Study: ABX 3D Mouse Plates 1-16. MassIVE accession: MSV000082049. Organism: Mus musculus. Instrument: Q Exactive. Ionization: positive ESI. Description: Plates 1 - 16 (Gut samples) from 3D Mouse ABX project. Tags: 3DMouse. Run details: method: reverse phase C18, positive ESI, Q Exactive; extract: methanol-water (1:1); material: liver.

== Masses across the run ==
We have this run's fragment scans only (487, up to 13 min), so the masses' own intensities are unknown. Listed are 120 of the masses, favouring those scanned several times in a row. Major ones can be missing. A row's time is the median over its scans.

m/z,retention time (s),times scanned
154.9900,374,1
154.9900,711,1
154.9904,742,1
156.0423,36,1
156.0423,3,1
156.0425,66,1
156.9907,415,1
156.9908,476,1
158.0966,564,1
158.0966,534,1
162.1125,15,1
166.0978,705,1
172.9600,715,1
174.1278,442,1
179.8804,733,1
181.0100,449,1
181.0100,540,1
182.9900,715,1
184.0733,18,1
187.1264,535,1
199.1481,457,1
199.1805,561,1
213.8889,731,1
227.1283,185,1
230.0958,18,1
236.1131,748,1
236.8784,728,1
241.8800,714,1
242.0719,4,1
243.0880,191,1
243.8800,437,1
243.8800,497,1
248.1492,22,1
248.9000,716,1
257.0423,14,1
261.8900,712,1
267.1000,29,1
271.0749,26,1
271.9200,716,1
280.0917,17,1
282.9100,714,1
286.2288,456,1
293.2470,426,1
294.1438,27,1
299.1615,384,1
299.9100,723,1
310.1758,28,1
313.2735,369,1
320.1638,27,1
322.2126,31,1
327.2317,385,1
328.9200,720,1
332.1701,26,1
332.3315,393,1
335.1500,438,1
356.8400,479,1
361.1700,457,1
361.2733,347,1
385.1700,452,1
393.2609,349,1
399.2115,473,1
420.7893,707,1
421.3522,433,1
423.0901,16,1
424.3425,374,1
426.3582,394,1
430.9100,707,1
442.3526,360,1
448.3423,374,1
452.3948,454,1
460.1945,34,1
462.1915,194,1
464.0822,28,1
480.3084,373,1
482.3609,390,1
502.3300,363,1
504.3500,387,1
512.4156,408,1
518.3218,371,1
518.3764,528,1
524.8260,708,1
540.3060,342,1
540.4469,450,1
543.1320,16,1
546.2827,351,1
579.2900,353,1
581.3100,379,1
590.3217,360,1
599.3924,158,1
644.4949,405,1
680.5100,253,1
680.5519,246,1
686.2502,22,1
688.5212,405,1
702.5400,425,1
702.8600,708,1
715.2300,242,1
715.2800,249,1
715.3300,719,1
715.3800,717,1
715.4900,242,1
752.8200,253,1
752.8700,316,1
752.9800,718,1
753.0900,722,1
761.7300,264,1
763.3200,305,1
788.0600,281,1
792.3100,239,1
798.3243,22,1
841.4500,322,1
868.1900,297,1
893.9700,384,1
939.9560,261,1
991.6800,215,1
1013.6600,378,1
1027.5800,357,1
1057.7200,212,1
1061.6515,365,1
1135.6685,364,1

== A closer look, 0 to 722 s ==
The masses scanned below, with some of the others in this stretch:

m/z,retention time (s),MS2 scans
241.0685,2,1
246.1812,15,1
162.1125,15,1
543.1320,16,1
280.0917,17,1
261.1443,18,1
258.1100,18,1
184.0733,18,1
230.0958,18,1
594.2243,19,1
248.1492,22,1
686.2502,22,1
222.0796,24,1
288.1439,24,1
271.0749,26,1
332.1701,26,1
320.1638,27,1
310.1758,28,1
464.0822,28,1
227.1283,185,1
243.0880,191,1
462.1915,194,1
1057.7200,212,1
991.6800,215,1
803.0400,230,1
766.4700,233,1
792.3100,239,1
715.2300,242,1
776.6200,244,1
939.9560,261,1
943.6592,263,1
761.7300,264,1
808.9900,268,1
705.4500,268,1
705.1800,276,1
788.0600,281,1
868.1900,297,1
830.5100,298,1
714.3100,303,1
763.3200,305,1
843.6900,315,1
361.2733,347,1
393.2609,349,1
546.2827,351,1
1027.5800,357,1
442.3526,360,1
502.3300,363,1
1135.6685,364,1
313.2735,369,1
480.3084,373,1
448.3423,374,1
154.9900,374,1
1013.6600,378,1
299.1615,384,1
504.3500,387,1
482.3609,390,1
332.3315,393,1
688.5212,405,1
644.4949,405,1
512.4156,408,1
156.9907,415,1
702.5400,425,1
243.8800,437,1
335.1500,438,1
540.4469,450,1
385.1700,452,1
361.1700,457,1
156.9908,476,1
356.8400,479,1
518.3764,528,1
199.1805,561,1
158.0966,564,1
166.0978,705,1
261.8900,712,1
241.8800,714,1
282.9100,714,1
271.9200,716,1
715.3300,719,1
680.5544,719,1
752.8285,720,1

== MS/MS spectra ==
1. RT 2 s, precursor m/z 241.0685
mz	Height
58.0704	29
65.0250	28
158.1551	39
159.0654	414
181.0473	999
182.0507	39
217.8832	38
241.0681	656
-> [M+Na]+ of C9H14O6: triacetin, CC(=O)OCC(COC(C)=O)OC(C)=O, or an isomer much like it. Class: Glycerolipids.
Ranked candidates for C9H14O6 [M+Na]+: triacetin, CC(=O)OCC(COC(C)=O)OC(C)=O 0.45; none of these 0.55
Peak formulas, by exact mass: 241.0681 C9H14NaO6+ (precursor); 181.0473 C7H10NaO4+ loss of C2H4O2; 159.0654 C7H11O4+ loss of C2H3NaO2

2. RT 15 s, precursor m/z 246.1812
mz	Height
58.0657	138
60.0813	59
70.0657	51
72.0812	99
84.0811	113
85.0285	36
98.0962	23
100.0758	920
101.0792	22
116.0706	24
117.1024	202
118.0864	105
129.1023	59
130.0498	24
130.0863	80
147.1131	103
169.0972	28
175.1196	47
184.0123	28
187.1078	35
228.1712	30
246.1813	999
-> The ion is C11H24N3O3+. Class: Carboxylic acids and derivatives.
Ranked candidates for C11H24N3O3 [M]+: C[N+](C)(C)CC(=O)NCCCCC(N)C(=O)O 0.22; C[N+](C)(C)CC(=O)NC(CCCCN)C(=O)O (in silico) 0.12; none of these 0.66
Peak formulas, by exact mass: 246.1813 C11H24N3O3+ (precursor); 147.1131 C6H15N2O2+ loss of C5H9NO; 130.0863 C6H12NO2+; 129.1023 C6H13N2O+; 118.0864 C5H12NO2+; 117.1024 C5H13N2O+; 100.0758 C5H10NO+; 84.0811 C5H10N+; 72.0812 C4H10N+; 70.0657 C4H8N+; 60.0813 C3H10N+; 58.0657 C3H8N+

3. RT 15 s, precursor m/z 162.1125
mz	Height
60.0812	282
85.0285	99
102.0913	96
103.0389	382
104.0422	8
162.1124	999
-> The ion is C7H16NO3+.
Peak formulas, by exact mass: 162.1124 C7H16NO3+ (precursor); 103.0389 C4H7O3+ loss of C3H9N; 102.0913 C5H12NO+ loss of C2H4O2; 85.0285 C4H5O2+; 60.0812 C3H10N+

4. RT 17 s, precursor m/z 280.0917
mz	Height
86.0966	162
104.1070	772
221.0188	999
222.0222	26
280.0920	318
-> Glycero-3-phosphocholine, C[N+](C)(C)CCOP(=O)([O-])OCC(O)CO; C8H20NO6P, [M+Na]+. No standard was run. Class: Glycerophospholipids.
Ranked candidates for C8H20NO6P [M+Na]+: Glycero-3-phosphocholine, C[N+](C)(C)CCOP(=O)([O-])OCC(O)CO 0.98; none of these 0.02
Peak formulas, by exact mass: 280.0920 C8H20NNaO6P+ (precursor); 221.0188 C5H11NaO6P+ from *CCOP(=O)([O-])OCC(O)CO; 104.1070 C5H14NO+ choline; 86.0966 C5H12N+

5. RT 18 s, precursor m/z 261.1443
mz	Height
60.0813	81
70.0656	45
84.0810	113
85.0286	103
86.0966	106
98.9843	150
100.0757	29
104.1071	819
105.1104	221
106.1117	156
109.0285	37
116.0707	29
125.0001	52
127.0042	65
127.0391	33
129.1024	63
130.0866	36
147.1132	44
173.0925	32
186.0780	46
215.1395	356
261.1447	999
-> The ion is C11H21N2O5+. Class: Carboxylic acids and derivatives.
Peak formulas, by exact mass: 261.1447 C11H21N2O5+ (precursor); 215.1395 C10H19N2O3+ loss of CH2O2; 147.1132 C6H15N2O2+; 130.0866 C6H12NO2+; 129.1024 C6H13N2O+; 127.0391 C6H7O3+; 109.0285 C6H5O2+; 104.1071 C5H14NO+; 86.0966 C5H12N+; 85.0286 C4H5O2+; 84.0810 C5H10N+; 70.0656 C4H8N+; 60.0813 C3H10N+

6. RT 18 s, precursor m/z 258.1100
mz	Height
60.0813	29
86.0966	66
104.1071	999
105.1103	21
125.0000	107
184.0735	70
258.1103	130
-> Appears at about the same time as scan 4, and together they fit one molecule, C8H20NO6P, as [M+Na]+ there and [M+H]+ here. From this scan alone: [M]+ of Glycero-3-phosphocholine (C8H21NO6P); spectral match. OC(CO)COP(=O)(O)OCC[N+](C)(C)C. Class: Lipids and lipid-like molecules > Glycerophospholipids.
Peak formulas, by exact mass: 258.1103 C8H21NO6P+ (precursor); 184.0735 C5H15NO4P+ loss of C3H6O2; 125.0000 C2H6O4P+; 104.1071 C5H14NO+; 86.0966 C5H12N+; 60.0813 C3H10N+

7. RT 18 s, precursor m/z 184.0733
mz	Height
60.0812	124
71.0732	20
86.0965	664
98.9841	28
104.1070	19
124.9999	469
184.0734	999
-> The ion is C5H15NO4P+.
Ranked candidates for C5H14NO4P [M]+: Phosphocholine, C[N+](C)(C)CCOP(=O)([O-])O 0.48; none of these 0.52
Peak formulas, by exact mass: 184.0734 C5H15NO4P+ (precursor); 124.9999 C2H6O4P+ loss of C3H9N; 98.9841 H4O4P+ loss of C5H11N; 86.0965 C5H12N+ loss of H3PO4; 60.0812 C3H10N+

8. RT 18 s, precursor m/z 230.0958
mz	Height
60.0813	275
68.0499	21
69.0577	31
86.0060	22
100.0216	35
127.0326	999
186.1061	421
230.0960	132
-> Putatively Ergothioneine (C9H15N3O2S, [M+H]+): C[N+](C)(C)C(Cc1c[nH]c(=S)[nH]1)C(=O)[O-]. (Carboxylic acids and derivatives).
Peak formulas, by exact mass: 230.0960 C9H16N3O2S+ (precursor); 186.1061 C8H16N3S+ loss of CO2; 127.0326 C5H7N2S+; 100.0216 C4H6NS+; 86.0060 C3H4NS+; 68.0499 C4H6N+; 60.0813 C3H10N+ protonated trimethylamine

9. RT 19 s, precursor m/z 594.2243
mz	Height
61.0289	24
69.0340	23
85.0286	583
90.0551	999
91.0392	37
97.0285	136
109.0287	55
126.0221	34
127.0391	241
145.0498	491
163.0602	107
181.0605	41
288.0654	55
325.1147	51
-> The ion is C21H40NO18+. Class: Organooxygen compounds.
Peak formulas, by exact mass: 325.1147 C12H21O10+; 288.0654 C18H10NO3+; 163.0602 C6H11O5+; 145.0498 C6H9O4+; 127.0391 C6H7O3+; 109.0287 C6H5O2+; 97.0285 C5H5O2+; 85.0286 C4H5O2+

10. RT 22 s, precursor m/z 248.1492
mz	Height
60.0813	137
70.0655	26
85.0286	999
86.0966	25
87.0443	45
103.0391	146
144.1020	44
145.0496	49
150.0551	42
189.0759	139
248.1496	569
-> [M+H]+ of CAR 4:0;O, C11H21NO5; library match, given at the level the spectrum supports.
Peak formulas, by exact mass: 248.1496 C11H22NO5+ (precursor); 189.0759 C8H13O5+ loss of C3H9N; 144.1020 C7H14NO2+; 103.0391 C4H7O3+; 85.0286 C4H5O2+; 60.0813 C3H10N+

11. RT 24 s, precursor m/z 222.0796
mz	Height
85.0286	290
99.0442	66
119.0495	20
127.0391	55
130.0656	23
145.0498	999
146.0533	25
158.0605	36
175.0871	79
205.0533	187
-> The ion is C8H16NO4S+.
Peak formulas, by exact mass: 205.0533 C8H13O4S+ loss of NH3; 145.0498 C6H9O4+ loss of C2H7NS; 127.0391 C6H7O3+; 99.0442 C5H7O2+; 85.0286 C4H5O2+

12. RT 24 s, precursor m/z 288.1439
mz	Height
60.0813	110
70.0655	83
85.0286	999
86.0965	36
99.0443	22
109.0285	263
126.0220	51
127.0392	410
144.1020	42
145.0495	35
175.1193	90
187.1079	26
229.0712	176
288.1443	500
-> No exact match. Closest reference: CAR 5:1 ([M]+ 244.1543), shifted by +43.9898 (+CO2). (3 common, 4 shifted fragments) That gives C13H22NO6+. Probably a carboxyl group added; the site is not known. The scaffold is a hypothesis.
Peak formulas, by exact mass: 288.1443 C13H22NO6+ (precursor); 229.0712 C10H13O6+ loss of C3H9N; 145.0495 C6H9O4+; 144.1020 C7H14NO2+; 127.0392 C6H7O3+; 99.0443 C5H7O2+; 85.0286 C4H5O2+; 60.0813 C3H10N+

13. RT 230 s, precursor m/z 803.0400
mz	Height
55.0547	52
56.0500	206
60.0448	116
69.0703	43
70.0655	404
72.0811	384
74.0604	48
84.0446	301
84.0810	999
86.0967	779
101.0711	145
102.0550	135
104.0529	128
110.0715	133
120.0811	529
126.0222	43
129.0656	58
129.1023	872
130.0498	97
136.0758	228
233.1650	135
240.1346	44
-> Fragments with one fitting formula: 136.0758 C8H10NO+, 130.0498 C5H8NO3+, 129.1023 C6H13N2O+, 129.0656 C5H9N2O2+, 120.0811 C8H10N+, 110.0715 C5H8N3+, 102.0550 C4H8NO2+, 101.0711 C4H9N2O+, 86.0967 C5H12N+, 84.0810 C5H10N+, 84.0446 C4H6NO+, 72.0811 C4H10N+, 70.0655 C4H8N+, 60.0448 C2H6NO+, 56.0500 C3H6N+, 55.0547 C4H7+. Often a marker: 136.0758 (tyrosine immonium), 120.0811 (phenylalanine immonium), 86.0967 (leucine or isoleucine immonium); isomers are possible.

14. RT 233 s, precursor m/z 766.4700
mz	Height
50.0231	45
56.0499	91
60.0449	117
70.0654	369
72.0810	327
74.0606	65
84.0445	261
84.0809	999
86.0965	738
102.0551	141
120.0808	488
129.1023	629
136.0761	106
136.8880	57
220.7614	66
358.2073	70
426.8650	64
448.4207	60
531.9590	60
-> Fragments with one fitting formula: 136.0761 C8H10NO+, 129.1023 C6H13N2O+, 120.0808 C8H10N+, 102.0551 C4H8NO2+, 86.0965 C5H12N+, 84.0809 C5H10N+, 84.0445 C4H6NO+, 74.0606 C3H8NO+, 72.0810 C4H10N+, 70.0654 C4H8N+, 60.0449 C2H6NO+, 56.0499 C3H6N+. Often a marker: 120.0808 (phenylalanine immonium), 86.0965 (leucine or isoleucine immonium), 84.0809 (lysine or pipecolate immonium); isomers are possible.

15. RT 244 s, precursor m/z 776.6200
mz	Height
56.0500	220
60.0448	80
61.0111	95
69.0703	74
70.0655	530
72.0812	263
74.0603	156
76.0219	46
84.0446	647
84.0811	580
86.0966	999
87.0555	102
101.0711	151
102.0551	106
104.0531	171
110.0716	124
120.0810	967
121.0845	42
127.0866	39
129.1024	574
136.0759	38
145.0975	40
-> Fragments with one fitting formula: 129.1024 C6H13N2O+, 120.0810 C8H10N+, 102.0551 C4H8NO2+, 101.0711 C4H9N2O+, 87.0555 C3H7N2O+, 86.0966 C5H12N+, 84.0811 C5H10N+, 84.0446 C4H6NO+, 74.0603 C3H8NO+, 72.0812 C4H10N+, 70.0655 C4H8N+, 69.0703 C5H9+, 60.0448 C2H6NO+, 56.0500 C3H6N+. Often a marker: 120.0810 (phenylalanine immonium), 86.0966 (leucine or isoleucine immonium), 84.0811 (lysine or pipecolate immonium); isomers are possible.

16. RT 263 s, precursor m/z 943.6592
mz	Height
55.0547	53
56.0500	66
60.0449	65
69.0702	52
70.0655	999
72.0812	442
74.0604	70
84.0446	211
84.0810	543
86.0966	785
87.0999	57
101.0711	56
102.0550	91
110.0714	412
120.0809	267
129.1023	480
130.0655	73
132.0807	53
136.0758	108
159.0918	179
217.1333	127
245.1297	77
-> Fragments with one fitting formula: 159.0918 C10H11N2+, 136.0758 C8H10NO+, 132.0807 C9H10N+, 130.0655 C9H8N+, 129.1023 C6H13N2O+, 120.0809 C8H10N+, 110.0714 C5H8N3+, 102.0550 C4H8NO2+, 101.0711 C4H9N2O+, 86.0966 C5H12N+, 84.0810 C5H10N+, 84.0446 C4H6NO+, 74.0604 C3H8NO+, 72.0812 C4H10N+, 70.0655 C4H8N+, 69.0702 C5H9+, 60.0449 C2H6NO+, 56.0500 C3H6N+, 55.0547 C4H7+. Often a marker: 159.0918 (tryptophan immonium), 120.0809 (phenylalanine immonium), 110.0714 (histidine immonium); isomers are possible.

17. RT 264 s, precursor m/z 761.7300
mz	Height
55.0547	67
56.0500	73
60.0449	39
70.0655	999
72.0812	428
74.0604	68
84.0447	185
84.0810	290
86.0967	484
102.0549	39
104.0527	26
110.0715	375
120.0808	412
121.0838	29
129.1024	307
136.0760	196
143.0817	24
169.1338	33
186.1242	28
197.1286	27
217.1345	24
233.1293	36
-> Fragments with one fitting formula: 136.0760 C8H10NO+, 129.1024 C6H13N2O+, 120.0808 C8H10N+, 110.0715 C5H8N3+, 86.0967 C5H12N+, 84.0810 C5H10N+, 84.0447 C4H6NO+, 74.0604 C3H8NO+, 72.0812 C4H10N+, 70.0655 C4H8N+, 56.0500 C3H6N+, 55.0547 C4H7+. Often a marker: 136.0760 (tyrosine immonium), 120.0808 (phenylalanine immonium), 110.0715 (histidine immonium); isomers are possible.

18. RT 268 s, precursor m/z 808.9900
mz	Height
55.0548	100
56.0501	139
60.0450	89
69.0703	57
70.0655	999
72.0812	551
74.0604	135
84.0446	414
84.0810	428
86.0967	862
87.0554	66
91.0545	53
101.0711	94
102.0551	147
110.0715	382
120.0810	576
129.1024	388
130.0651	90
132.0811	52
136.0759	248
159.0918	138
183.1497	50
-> Fragments with one fitting formula: 159.0918 C10H11N2+, 136.0759 C8H10NO+, 132.0811 C9H10N+, 130.0651 C9H8N+, 129.1024 C6H13N2O+, 120.0810 C8H10N+, 110.0715 C5H8N3+, 102.0551 C4H8NO2+, 101.0711 C4H9N2O+, 91.0545 C7H7+, 87.0554 C3H7N2O+, 86.0967 C5H12N+, 84.0810 C5H10N+, 84.0446 C4H6NO+, 74.0604 C3H8NO+, 72.0812 C4H10N+, 70.0655 C4H8N+, 69.0703 C5H9+, 60.0450 C2H6NO+, 56.0501 C3H6N+, 55.0548 C4H7+. Often a marker: 136.0759 (tyrosine immonium), 120.0810 (phenylalanine immonium), 110.0715 (histidine immonium); isomers are possible.

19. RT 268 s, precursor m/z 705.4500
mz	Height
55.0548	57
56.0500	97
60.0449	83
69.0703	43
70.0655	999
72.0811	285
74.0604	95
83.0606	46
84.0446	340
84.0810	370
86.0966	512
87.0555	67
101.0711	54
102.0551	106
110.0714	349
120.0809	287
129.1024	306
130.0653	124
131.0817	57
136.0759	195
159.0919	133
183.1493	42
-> Fragments with one fitting formula: 159.0919 C10H11N2+, 136.0759 C8H10NO+, 131.0817 C5H11N2O2+, 130.0653 C9H8N+, 129.1024 C6H13N2O+, 120.0809 C8H10N+, 110.0714 C5H8N3+, 102.0551 C4H8NO2+, 101.0711 C4H9N2O+, 87.0555 C3H7N2O+, 86.0966 C5H12N+, 84.0810 C5H10N+, 84.0446 C4H6NO+, 74.0604 C3H8NO+, 72.0811 C4H10N+, 70.0655 C4H8N+, 60.0449 C2H6NO+, 56.0500 C3H6N+, 55.0548 C4H7+. Often a marker: 136.0759 (tyrosine immonium), 120.0809 (phenylalanine immonium), 110.0714 (histidine immonium); isomers are possible.

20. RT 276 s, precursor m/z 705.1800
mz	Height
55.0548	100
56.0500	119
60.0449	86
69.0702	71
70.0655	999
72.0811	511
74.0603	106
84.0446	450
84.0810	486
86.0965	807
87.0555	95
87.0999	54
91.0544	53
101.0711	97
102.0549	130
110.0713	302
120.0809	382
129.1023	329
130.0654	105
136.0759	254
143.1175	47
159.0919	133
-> Fragments with one fitting formula: 159.0919 C10H11N2+, 136.0759 C8H10NO+, 130.0654 C9H8N+, 129.1023 C6H13N2O+, 120.0809 C8H10N+, 110.0713 C5H8N3+, 102.0549 C4H8NO2+, 101.0711 C4H9N2O+, 91.0544 C7H7+, 87.0555 C3H7N2O+, 86.0965 C5H12N+, 84.0810 C5H10N+, 84.0446 C4H6NO+, 74.0603 C3H8NO+, 72.0811 C4H10N+, 70.0655 C4H8N+, 69.0702 C5H9+, 60.0449 C2H6NO+, 56.0500 C3H6N+, 55.0548 C4H7+. Often a marker: 136.0759 (tyrosine immonium), 120.0809 (phenylalanine immonium), 110.0713 (histidine immonium); isomers are possible. Tentative formulas, best first: C19H37N4O24+, score 0.13.

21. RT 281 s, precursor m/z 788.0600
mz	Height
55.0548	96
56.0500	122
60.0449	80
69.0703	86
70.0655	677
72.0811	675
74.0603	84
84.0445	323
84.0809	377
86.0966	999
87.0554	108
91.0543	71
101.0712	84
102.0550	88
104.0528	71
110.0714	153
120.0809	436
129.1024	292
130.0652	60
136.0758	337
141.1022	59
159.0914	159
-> Fragments with one fitting formula: 159.0914 C10H11N2+, 136.0758 C8H10NO+, 130.0652 C9H8N+, 129.1024 C6H13N2O+, 120.0809 C8H10N+, 110.0714 C5H8N3+, 102.0550 C4H8NO2+, 101.0712 C4H9N2O+, 91.0543 C7H7+, 87.0554 C3H7N2O+, 86.0966 C5H12N+, 84.0809 C5H10N+, 84.0445 C4H6NO+, 74.0603 C3H8NO+, 72.0811 C4H10N+, 70.0655 C4H8N+, 69.0703 C5H9+, 60.0449 C2H6NO+, 56.0500 C3H6N+, 55.0548 C4H7+. Often a marker: 159.0914 (tryptophan immonium), 136.0758 (tyrosine immonium), 120.0809 (phenylalanine immonium); isomers are possible.

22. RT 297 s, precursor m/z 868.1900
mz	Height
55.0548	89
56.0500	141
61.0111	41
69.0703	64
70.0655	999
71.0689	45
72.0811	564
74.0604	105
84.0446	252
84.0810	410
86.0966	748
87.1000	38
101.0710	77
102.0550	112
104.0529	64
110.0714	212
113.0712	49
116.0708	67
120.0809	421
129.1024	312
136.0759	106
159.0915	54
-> Fragments with one fitting formula: 159.0915 C10H11N2+, 136.0759 C8H10NO+, 129.1024 C6H13N2O+, 120.0809 C8H10N+, 116.0708 C5H10NO2+, 110.0714 C5H8N3+, 102.0550 C4H8NO2+, 101.0710 C4H9N2O+, 86.0966 C5H12N+, 84.0810 C5H10N+, 84.0446 C4H6NO+, 74.0604 C3H8NO+, 72.0811 C4H10N+, 70.0655 C4H8N+, 69.0703 C5H9+, 56.0500 C3H6N+, 55.0548 C4H7+. Often a marker: 120.0809 (phenylalanine immonium), 110.0714 (histidine immonium), 86.0966 (leucine or isoleucine immonium); isomers are possible.

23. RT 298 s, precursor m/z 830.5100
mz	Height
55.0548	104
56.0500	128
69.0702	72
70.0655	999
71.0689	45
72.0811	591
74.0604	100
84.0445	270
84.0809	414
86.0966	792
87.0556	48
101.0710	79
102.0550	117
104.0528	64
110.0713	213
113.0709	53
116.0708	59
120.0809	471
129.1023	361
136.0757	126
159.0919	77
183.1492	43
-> Fragments with one fitting formula: 159.0919 C10H11N2+, 136.0757 C8H10NO+, 129.1023 C6H13N2O+, 120.0809 C8H10N+, 116.0708 C5H10NO2+, 113.0709 C5H9N2O+, 110.0713 C5H8N3+, 102.0550 C4H8NO2+, 101.0710 C4H9N2O+, 86.0966 C5H12N+, 84.0809 C5H10N+, 84.0445 C4H6NO+, 74.0604 C3H8NO+, 72.0811 C4H10N+, 70.0655 C4H8N+, 69.0702 C5H9+, 56.0500 C3H6N+, 55.0548 C4H7+. Often a marker: 120.0809 (phenylalanine immonium), 110.0713 (histidine immonium), 86.0966 (leucine or isoleucine immonium); isomers are possible.

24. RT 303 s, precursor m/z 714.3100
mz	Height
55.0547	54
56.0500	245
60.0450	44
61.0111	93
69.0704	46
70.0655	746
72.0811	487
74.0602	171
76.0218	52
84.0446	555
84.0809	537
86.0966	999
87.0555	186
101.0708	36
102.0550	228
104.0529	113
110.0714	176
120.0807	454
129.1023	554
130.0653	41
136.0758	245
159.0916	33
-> Fragments with one fitting formula: 136.0758 C8H10NO+, 129.1023 C6H13N2O+, 120.0807 C8H10N+, 110.0714 C5H8N3+, 102.0550 C4H8NO2+, 87.0555 C3H7N2O+, 86.0966 C5H12N+, 84.0809 C5H10N+, 84.0446 C4H6NO+, 74.0602 C3H8NO+, 72.0811 C4H10N+, 70.0655 C4H8N+, 56.0500 C3H6N+, 55.0547 C4H7+. Often a marker: 136.0758 (tyrosine immonium), 120.0807 (phenylalanine immonium), 110.0714 (histidine immonium); isomers are possible.

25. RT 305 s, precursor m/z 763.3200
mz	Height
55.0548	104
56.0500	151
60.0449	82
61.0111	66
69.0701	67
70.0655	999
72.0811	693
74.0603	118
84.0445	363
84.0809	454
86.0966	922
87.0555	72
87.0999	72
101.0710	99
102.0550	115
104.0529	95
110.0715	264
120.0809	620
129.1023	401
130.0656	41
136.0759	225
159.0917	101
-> Fragments with one fitting formula: 159.0917 C10H11N2+, 136.0759 C8H10NO+, 129.1023 C6H13N2O+, 120.0809 C8H10N+, 110.0715 C5H8N3+, 102.0550 C4H8NO2+, 101.0710 C4H9N2O+, 87.0555 C3H7N2O+, 86.0966 C5H12N+, 84.0809 C5H10N+, 84.0445 C4H6NO+, 74.0603 C3H8NO+, 72.0811 C4H10N+, 70.0655 C4H8N+, 69.0701 C5H9+, 60.0449 C2H6NO+, 56.0500 C3H6N+, 55.0548 C4H7+. Often a marker: 136.0759 (tyrosine immonium), 120.0809 (phenylalanine immonium), 110.0715 (histidine immonium); isomers are possible.

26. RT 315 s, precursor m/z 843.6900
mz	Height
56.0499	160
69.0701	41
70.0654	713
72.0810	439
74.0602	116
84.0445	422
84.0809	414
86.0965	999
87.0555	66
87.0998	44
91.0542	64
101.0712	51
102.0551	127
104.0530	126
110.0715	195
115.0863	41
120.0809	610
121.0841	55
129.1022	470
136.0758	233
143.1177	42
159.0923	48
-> Fragments with one fitting formula: 136.0758 C8H10NO+, 120.0809 C8H10N+, 110.0715 C5H8N3+, 102.0551 C4H8NO2+, 101.0712 C4H9N2O+, 91.0542 C7H7+, 87.0555 C3H7N2O+, 86.0965 C5H12N+, 84.0809 C5H10N+, 84.0445 C4H6NO+, 74.0602 C3H8NO+, 72.0810 C4H10N+, 70.0654 C4H8N+, 56.0499 C3H6N+. Often a marker: 136.0758 (tyrosine immonium), 120.0809 (phenylalanine immonium), 110.0715 (histidine immonium); isomers are possible.

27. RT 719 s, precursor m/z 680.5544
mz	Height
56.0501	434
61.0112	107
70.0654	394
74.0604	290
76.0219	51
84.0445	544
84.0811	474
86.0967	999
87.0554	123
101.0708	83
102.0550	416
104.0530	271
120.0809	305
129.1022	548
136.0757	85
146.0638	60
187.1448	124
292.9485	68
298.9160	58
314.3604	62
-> Fragments with one fitting formula: 136.0757 C8H10NO+, 120.0809 C8H10N+, 102.0550 C4H8NO2+, 101.0708 C4H9N2O+, 87.0554 C3H7N2O+, 86.0967 C5H12N+, 84.0811 C5H10N+, 84.0445 C4H6NO+, 74.0604 C3H8NO+, 70.0654 C4H8N+, 56.0501 C3H6N+. Often a marker: 120.0809 (phenylalanine immonium), 86.0967 (leucine or isoleucine immonium), 84.0811 (lysine or pipecolate immonium); isomers are possible.

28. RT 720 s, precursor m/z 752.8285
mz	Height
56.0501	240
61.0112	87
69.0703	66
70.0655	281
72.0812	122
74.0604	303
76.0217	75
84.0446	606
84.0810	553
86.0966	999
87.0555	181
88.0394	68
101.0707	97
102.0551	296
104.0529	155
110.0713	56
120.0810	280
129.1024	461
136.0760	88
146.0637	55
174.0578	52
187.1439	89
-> Fragments with one fitting formula: 136.0760 C8H10NO+, 129.1024 C6H13N2O+, 120.0810 C8H10N+, 110.0713 C5H8N3+, 102.0551 C4H8NO2+, 101.0707 C4H9N2O+, 88.0394 C3H6NO2+, 87.0555 C3H7N2O+, 86.0966 C5H12N+, 84.0810 C5H10N+, 84.0446 C4H6NO+, 74.0604 C3H8NO+, 72.0812 C4H10N+, 70.0655 C4H8N+, 69.0703 C5H9+, 56.0501 C3H6N+. Often a marker: 120.0810 (phenylalanine immonium), 86.0966 (leucine or isoleucine immonium), 84.0810 (lysine or pipecolate immonium); isomers are possible.

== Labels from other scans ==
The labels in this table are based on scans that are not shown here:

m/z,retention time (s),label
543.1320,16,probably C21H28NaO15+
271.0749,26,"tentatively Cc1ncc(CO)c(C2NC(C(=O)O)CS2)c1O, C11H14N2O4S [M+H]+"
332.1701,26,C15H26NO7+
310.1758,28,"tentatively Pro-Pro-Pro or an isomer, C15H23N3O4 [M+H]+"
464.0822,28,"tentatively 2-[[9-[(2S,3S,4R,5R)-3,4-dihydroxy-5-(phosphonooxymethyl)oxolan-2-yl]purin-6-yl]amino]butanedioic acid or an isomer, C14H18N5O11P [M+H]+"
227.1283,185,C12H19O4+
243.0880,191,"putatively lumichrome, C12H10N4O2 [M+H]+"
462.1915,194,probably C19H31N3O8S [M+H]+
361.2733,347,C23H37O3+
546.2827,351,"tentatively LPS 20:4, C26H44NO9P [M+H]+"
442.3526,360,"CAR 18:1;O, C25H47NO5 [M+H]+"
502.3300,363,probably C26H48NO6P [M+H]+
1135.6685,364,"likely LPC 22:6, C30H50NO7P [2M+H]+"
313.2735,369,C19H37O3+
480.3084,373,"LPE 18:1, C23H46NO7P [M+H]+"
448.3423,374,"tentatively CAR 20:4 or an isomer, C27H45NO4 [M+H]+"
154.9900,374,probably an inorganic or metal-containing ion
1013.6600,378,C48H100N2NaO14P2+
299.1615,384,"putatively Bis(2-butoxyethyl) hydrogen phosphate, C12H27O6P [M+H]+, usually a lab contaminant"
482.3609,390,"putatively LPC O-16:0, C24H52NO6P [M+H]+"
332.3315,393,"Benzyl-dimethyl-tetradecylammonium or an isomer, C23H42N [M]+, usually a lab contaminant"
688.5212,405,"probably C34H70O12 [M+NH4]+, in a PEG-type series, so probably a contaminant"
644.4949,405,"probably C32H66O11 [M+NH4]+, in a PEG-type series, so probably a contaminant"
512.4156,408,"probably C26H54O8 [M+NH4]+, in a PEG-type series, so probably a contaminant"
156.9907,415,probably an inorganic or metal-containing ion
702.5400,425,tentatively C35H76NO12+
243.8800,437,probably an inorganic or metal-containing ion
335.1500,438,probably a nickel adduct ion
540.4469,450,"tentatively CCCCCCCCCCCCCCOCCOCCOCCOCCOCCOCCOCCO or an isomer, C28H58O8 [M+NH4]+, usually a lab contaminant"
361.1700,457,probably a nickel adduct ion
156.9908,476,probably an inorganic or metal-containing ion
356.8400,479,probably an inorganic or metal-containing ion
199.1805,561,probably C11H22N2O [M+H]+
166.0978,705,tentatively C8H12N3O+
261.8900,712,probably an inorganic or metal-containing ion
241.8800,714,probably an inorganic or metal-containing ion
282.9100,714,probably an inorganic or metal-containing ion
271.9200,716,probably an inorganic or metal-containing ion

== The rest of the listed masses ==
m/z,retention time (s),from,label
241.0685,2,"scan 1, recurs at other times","triacetin or an isomer, C9H14O6 [M+Na]+ (perhaps background, or a peak's tail)"
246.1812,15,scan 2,C11H24N3O3+
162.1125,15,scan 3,C7H16NO3+
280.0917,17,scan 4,"Glycero-3-phosphocholine, C8H20NO6P [M+Na]+"
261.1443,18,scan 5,C11H21N2O5+
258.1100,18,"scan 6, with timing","putatively Glycero-3-phosphocholine, C8H21NO6P [M]+, though it may just be [M+H]+ of the molecule that gives 280.0917 (Glycero-3-phosphocholine)"
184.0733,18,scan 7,C5H15NO4P+
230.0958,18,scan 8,"putatively Ergothioneine, C9H15N3O2S [M+H]+"
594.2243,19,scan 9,C21H40NO18+
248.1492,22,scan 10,"putatively CAR 4:0;O, C11H21NO5 [M+H]+"
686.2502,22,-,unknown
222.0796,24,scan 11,C8H16NO4S+
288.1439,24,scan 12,C13H22NO6+
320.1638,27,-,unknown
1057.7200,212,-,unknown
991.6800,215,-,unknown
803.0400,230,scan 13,unknown
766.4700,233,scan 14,unknown
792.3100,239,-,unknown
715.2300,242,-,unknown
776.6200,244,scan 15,unknown
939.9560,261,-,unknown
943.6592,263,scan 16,unknown
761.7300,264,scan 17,unknown
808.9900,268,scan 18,unknown
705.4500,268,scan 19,unknown
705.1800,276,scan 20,unknown
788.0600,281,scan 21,unknown
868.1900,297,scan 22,unknown
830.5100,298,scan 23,unknown
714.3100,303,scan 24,unknown
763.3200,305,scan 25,unknown
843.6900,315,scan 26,unknown
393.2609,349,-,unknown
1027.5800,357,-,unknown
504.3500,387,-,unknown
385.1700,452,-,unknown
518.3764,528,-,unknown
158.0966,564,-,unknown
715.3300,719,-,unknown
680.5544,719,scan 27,unknown
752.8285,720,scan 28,unknown